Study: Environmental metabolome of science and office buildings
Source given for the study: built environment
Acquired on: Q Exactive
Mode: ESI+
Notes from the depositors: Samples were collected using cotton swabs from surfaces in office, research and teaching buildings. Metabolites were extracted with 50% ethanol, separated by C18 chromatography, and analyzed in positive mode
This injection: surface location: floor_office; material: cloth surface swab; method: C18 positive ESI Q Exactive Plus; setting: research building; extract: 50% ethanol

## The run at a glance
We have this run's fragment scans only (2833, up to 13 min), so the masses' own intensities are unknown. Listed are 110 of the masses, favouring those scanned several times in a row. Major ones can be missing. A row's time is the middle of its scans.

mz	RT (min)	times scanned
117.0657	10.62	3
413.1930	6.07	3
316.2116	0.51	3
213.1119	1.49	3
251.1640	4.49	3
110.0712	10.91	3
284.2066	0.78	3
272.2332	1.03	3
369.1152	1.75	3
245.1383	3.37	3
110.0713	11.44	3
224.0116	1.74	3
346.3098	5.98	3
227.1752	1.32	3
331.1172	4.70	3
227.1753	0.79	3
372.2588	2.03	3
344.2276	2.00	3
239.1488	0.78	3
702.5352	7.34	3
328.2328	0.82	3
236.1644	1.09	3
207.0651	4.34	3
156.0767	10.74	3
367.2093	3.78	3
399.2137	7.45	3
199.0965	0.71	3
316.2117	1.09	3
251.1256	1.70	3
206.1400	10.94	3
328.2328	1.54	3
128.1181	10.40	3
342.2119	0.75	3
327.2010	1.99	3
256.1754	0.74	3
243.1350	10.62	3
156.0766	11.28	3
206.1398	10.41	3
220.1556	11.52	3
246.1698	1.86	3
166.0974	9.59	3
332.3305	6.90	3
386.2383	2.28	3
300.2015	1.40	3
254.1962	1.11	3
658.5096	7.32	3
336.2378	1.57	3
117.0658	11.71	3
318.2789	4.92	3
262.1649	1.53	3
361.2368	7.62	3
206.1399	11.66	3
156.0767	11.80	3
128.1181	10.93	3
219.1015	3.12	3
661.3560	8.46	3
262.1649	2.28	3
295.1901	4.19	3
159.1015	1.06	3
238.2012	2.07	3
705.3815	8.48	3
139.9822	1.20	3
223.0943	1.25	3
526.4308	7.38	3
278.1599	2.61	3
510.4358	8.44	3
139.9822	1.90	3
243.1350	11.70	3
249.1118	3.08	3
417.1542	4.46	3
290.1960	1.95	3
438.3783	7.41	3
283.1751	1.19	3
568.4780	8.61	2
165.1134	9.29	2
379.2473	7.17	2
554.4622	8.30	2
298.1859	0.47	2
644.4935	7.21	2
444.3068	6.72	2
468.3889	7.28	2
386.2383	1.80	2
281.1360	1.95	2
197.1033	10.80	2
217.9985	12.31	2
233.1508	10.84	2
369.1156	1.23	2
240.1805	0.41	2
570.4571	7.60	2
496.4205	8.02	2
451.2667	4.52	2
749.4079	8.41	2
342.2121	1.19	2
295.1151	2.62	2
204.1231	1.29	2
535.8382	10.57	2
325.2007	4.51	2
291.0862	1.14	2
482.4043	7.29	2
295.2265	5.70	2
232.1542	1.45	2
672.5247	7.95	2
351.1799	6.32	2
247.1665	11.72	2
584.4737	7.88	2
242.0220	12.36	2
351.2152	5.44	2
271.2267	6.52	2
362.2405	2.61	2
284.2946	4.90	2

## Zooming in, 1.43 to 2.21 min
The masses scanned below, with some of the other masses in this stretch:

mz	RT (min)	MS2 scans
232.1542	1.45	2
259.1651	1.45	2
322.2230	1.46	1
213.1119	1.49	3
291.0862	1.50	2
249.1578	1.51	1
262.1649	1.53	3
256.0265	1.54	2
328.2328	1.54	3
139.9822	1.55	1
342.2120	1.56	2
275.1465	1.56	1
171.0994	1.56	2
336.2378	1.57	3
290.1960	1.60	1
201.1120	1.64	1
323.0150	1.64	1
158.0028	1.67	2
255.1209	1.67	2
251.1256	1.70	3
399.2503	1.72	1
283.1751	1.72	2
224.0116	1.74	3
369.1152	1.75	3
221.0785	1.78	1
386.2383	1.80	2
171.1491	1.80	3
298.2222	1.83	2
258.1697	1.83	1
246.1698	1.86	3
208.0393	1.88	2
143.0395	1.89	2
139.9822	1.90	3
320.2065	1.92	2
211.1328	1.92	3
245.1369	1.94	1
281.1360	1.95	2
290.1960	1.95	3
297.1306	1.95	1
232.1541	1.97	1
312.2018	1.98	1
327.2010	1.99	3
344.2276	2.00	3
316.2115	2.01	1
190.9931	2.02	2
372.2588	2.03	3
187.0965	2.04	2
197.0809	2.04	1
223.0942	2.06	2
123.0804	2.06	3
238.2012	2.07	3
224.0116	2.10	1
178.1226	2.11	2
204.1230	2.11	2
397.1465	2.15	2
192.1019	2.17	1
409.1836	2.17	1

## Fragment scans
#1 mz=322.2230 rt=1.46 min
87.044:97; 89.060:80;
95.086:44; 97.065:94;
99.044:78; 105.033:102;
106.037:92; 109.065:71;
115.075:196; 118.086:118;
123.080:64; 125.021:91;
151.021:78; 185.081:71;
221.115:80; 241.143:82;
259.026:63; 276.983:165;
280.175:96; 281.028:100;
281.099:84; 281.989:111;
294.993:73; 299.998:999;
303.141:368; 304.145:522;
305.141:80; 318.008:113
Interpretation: Best ion formula, uncertain: C15H32NO6+. The call may need more than this one scan. Some main peaks are unassigned, so the spectrum may be mixed.

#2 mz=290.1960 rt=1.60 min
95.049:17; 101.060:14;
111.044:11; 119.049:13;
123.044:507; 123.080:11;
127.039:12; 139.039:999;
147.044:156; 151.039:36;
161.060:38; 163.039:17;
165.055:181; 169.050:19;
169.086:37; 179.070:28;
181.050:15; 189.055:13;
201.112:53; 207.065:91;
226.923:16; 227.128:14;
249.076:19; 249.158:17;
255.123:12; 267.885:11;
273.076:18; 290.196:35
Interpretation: Ion formula C14H28NO5+; adduct and structure open. This ion alone may not settle the call. Confidence 0.91.

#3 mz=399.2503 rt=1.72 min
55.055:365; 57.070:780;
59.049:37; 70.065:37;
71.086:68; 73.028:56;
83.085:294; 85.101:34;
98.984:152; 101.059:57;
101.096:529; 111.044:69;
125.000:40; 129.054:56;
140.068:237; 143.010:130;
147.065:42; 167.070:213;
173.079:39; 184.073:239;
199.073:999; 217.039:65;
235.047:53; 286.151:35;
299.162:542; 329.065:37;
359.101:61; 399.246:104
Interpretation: [M+H]+ of C18H39O7P: Tri(butoxyethyl)phosphate, CCCCOCCOP(=O)(OCCOCCCC)OCCOCCCC, or an isomer much like it. Confidence 0.93.
Candidates for C18H39O7P [M+H]+, with the chance of each:
  Tri(butoxyethyl)phosphate, CCCCOCCOP(=O)(OCCOCCCC)OCCOCCCC (0.47)
  something else (0.53)

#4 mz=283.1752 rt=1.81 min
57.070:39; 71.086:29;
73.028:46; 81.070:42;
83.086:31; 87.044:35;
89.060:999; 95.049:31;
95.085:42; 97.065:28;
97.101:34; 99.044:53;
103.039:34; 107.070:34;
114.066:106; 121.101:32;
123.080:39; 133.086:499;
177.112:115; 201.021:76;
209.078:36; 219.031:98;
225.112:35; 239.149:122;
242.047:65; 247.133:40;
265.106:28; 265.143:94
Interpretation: Tentative: Hexaethylene glycol (C12H26O7, [M+H]+), OCCOCCOCCOCCOCCOCCO, or a close isomer.

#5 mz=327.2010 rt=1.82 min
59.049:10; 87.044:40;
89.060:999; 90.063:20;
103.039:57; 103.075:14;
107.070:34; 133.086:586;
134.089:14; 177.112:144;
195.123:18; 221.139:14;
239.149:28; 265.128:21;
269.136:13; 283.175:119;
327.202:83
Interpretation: Ion formula C14H31O8+; adduct and structure open. Confidence 1.00. Class: Organooxygen compounds.

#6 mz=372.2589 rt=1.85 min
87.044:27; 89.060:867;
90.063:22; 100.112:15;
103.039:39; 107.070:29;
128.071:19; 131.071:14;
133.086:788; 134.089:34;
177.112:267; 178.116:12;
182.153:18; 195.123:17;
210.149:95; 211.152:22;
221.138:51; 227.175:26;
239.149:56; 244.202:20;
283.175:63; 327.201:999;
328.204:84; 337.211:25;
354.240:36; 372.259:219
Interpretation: Likely formula C16H34O8 ([M+NH4]+, ion C16H38NO8+). Confidence 0.94. Class: Organooxygen compounds.
Candidates for C16H34O8 [M+NH4]+, with the chance of each:
  CCOCCOCCOCCOCCOCCOCCOCCO (0.20)
  something else (0.80)

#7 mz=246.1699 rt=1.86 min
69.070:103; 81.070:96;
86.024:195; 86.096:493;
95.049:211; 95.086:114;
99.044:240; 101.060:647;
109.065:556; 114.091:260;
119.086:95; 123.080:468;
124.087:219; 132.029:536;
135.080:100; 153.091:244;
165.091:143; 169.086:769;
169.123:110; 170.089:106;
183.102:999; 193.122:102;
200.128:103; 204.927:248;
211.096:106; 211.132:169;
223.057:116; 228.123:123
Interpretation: Ion formula C12H24NO4+; adduct and structure open. Confidence 1.00.

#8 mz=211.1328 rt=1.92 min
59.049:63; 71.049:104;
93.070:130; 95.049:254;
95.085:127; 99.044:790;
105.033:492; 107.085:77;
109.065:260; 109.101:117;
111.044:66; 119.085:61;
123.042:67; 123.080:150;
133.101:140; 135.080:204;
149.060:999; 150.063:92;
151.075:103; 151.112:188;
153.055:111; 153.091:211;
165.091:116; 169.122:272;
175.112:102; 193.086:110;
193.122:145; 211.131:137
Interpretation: Ion formula C12H19O3+; adduct and structure open. Confidence 1.00.

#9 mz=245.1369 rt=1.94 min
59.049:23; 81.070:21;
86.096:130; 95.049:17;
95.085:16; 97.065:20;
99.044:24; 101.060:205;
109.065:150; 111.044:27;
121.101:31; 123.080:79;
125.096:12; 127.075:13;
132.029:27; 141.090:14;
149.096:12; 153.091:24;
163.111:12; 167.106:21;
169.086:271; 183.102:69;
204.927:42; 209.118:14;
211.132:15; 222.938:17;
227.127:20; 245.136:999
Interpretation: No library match. Formula: undetermined. Small ions: 123.080 C8H11O+, 121.101 C9H13+, 109.065 C7H9O+, 101.060 C5H9O2+, 86.096 C5H12N+.

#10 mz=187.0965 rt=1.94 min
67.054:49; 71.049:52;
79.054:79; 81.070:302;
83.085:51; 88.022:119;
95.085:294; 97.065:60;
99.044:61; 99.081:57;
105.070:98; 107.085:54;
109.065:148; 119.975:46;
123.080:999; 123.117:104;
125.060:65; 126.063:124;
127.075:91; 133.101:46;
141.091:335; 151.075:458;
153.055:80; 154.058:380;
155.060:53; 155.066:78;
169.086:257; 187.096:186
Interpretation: Likely formula C9H14O4 ([M+H]+, ion C9H15O4+). Confidence 0.96.

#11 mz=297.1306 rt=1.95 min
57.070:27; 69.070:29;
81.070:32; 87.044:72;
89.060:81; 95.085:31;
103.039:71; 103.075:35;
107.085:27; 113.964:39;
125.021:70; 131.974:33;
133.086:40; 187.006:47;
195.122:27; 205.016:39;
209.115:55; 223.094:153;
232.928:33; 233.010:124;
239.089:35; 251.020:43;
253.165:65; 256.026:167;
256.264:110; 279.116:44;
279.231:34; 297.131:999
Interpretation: Best ion formula, uncertain: C13H22NaO6+. This scan alone may not settle the call. Confidence 0.88.

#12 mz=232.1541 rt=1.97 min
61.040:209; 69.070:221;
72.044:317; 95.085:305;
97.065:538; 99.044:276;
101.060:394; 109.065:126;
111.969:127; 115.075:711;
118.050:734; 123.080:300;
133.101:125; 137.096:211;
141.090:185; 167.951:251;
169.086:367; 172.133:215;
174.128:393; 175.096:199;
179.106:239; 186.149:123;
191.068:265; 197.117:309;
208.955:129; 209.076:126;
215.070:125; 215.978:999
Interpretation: Ion formula C11H22NO4+; adduct and structure open. Confidence 0.93.

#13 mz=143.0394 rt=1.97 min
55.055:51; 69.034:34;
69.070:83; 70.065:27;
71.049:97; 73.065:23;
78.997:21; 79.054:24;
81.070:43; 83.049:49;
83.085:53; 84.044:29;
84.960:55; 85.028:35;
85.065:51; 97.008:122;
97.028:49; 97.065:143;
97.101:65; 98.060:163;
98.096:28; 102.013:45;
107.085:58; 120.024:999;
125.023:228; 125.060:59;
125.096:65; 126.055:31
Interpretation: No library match. Formula: undetermined. Small ions: 98.060 C5H8NO+, 97.065 C6H9O+, 71.049 C4H7O+, 69.070 C5H9+.

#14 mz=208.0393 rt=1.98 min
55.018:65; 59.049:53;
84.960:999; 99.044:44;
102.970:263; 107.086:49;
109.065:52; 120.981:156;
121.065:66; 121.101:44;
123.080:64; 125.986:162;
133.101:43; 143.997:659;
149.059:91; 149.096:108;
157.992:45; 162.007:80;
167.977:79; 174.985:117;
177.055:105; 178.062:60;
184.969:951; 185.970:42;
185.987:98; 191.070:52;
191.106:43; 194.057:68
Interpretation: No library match. Formula: undetermined. Small ions: 59.049 C3H7O+, 55.018 C3H3O+.

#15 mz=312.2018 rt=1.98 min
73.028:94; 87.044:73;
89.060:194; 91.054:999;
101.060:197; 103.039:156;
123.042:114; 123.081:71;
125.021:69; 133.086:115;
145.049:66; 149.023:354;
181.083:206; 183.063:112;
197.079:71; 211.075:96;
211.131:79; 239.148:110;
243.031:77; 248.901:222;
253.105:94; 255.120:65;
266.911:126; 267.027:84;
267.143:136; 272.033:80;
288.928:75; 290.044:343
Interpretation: Likely formula C13H26O7 ([M+NH4]+, ion C13H30NO7+). This scan alone may not settle the call. Confidence 0.72.

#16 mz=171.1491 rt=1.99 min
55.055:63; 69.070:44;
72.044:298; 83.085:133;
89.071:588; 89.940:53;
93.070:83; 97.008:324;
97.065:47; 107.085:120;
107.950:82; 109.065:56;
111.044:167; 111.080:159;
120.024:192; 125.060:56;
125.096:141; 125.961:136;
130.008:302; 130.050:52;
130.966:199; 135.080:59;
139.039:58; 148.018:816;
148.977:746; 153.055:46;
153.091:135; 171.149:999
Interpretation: Ion formula C9H19N2O+; adduct and structure open. This scan alone may not settle the call. Some main peaks are unassigned, so the spectrum may be mixed.

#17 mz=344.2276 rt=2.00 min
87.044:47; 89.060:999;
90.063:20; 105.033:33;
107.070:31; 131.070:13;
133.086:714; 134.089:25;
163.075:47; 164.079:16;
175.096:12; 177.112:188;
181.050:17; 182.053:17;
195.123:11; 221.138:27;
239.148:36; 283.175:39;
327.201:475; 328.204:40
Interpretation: [M+NH4]+ of C14H30O8: heptaethylene glycol, OCCOCCOCCOCCOCCOCCOCCO. Confidence 0.96.
Candidates for C14H30O8 [M+NH4]+, with the chance of each:
  heptaethylene glycol, OCCOCCOCCOCCOCCOCCOCCO (0.96)
  something else (0.04)

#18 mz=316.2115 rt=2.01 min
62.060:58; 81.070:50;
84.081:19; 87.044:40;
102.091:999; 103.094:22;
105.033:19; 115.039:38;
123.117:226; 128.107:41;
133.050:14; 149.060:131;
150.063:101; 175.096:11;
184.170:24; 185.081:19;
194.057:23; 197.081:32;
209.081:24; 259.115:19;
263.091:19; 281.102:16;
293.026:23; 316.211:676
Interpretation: Likely formula C16H29NO5 ([M+H]+, ion C16H30NO5+). Confidence 0.88.
Candidates for C16H29NO5 [M+H]+, with the chance of each:
  COC(=O)CCC(=O)OCCN1C(C)(C)CC(O)CC1(C)C (0.11)
  CC1(C)CC(OC(=O)CCCC(=O)O)CC(C)(C)N1CCO (in silico) (0.03)
  COC(=O)CCC(=O)OC1CC(C)(C)N(CCO)C(C)(C)C1 (in silico) (0.03)
  something else (0.83)

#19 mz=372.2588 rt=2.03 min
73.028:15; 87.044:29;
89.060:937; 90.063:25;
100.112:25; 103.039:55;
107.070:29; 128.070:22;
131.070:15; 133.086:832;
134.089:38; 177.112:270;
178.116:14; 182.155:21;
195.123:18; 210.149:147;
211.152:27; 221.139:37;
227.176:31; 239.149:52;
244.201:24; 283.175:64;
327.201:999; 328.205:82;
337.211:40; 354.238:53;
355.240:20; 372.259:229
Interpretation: Likely formula C16H34O8 ([M+NH4]+, ion C16H38NO8+). Confidence 0.93. Class: Organooxygen compounds.
Candidates for C16H34O8 [M+NH4]+, with the chance of each:
  CCOCCOCCOCCOCCOCCOCCOCCO (0.20)
  something else (0.80)

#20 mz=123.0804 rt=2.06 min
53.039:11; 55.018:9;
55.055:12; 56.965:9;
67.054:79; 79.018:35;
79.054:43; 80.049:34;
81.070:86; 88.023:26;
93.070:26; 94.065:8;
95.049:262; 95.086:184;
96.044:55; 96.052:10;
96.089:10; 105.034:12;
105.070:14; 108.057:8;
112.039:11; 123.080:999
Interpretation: Ion formula C8H11O+; adduct and structure open. Confidence 1.00.

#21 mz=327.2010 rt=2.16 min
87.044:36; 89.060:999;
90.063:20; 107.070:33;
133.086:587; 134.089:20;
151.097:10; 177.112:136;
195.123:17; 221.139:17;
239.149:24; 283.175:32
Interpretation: Comes out with scan 17, and together they fit one molecule, C14H30O8, as [M+NH4]+ there and [M+H]+ here. The ion is then C14H31O8+.

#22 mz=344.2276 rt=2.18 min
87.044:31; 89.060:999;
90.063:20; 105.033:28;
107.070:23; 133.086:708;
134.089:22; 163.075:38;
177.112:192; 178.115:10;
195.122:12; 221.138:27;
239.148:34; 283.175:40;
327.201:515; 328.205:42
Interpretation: [M+NH4]+ of C14H30O8: heptaethylene glycol, OCCOCCOCCOCCOCCOCCOCCO. Confidence 0.96.
Candidates for C14H30O8 [M+NH4]+, with the chance of each:
  heptaethylene glycol, OCCOCCOCCOCCOCCOCCOCCO (0.96)
  something else (0.04)

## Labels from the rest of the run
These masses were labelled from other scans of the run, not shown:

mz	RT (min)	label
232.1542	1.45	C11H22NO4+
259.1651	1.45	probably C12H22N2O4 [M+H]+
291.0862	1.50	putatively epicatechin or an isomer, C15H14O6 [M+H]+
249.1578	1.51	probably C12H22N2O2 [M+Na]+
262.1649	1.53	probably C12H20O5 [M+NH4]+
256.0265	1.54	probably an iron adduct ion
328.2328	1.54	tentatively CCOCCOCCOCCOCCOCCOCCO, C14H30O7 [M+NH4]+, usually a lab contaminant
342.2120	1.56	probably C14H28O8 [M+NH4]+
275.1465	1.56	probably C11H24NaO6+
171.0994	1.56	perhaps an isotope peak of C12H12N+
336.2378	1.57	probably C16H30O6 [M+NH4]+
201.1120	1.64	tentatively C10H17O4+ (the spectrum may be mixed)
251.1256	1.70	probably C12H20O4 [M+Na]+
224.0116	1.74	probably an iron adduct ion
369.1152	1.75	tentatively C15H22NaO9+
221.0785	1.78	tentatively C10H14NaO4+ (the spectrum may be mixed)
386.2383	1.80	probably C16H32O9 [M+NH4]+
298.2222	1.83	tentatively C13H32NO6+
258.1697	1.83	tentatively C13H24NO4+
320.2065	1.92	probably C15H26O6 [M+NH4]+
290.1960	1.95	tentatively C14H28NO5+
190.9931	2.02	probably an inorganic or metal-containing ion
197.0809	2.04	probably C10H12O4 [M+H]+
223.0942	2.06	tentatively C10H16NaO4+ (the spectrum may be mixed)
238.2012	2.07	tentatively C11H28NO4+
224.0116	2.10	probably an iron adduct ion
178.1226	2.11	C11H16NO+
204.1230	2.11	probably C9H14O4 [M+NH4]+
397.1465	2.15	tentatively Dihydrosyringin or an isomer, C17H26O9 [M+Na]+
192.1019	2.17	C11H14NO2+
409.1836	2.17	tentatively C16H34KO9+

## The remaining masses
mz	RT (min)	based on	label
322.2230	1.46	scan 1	tentatively C15H32NO6+ (the spectrum may be mixed)
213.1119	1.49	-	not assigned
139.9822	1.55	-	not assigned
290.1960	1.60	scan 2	probably C14H28NO5+
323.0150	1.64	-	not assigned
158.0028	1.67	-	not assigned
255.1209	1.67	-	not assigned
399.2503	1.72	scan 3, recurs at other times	Tri(butoxyethyl)phosphate or an isomer, C18H39O7P [M+H]+, usually a lab contaminant (perhaps background, or a peak's tail)
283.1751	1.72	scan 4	tentatively Hexaethylene glycol or an isomer, C12H26O7 [M+H]+, usually a lab contaminant
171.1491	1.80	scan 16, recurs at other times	probably C9H19N2O+ (the spectrum may be mixed) (perhaps background, or a peak's tail)
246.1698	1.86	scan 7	C12H24NO4+
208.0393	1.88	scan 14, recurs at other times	not assigned (perhaps background, or a peak's tail)
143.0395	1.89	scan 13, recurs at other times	not assigned (perhaps background, or a peak's tail)
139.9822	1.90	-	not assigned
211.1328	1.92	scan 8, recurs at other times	C12H19O3+ (perhaps background, or a peak's tail)
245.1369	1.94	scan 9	not assigned
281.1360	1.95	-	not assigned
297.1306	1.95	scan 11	tentatively C13H22NaO6+
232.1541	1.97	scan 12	C11H22NO4+
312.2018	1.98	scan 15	probably C13H26O7 [M+NH4]+
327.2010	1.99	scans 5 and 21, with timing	probably [M+H]+ of the molecule that gives 344.2276 (heptaethylene glycol), usually a lab contaminant
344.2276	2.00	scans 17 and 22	heptaethylene glycol, C14H30O8 [M+NH4]+, usually a lab contaminant
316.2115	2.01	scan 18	probably C16H29NO5 [M+H]+
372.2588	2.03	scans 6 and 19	probably C16H34O8 [M+NH4]+
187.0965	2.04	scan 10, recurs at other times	probably C9H14O4 [M+H]+ (perhaps background, or a peak's tail)
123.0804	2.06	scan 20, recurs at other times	C8H11O+ (perhaps background, or a peak's tail)

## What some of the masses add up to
- At 2.00 min, 2 masses probably come from one molecule, heptaethylene glycol (C14H30O8), usually a lab contaminant: 344.2276 [M+NH4]+ and 327.2010 [M+H]+.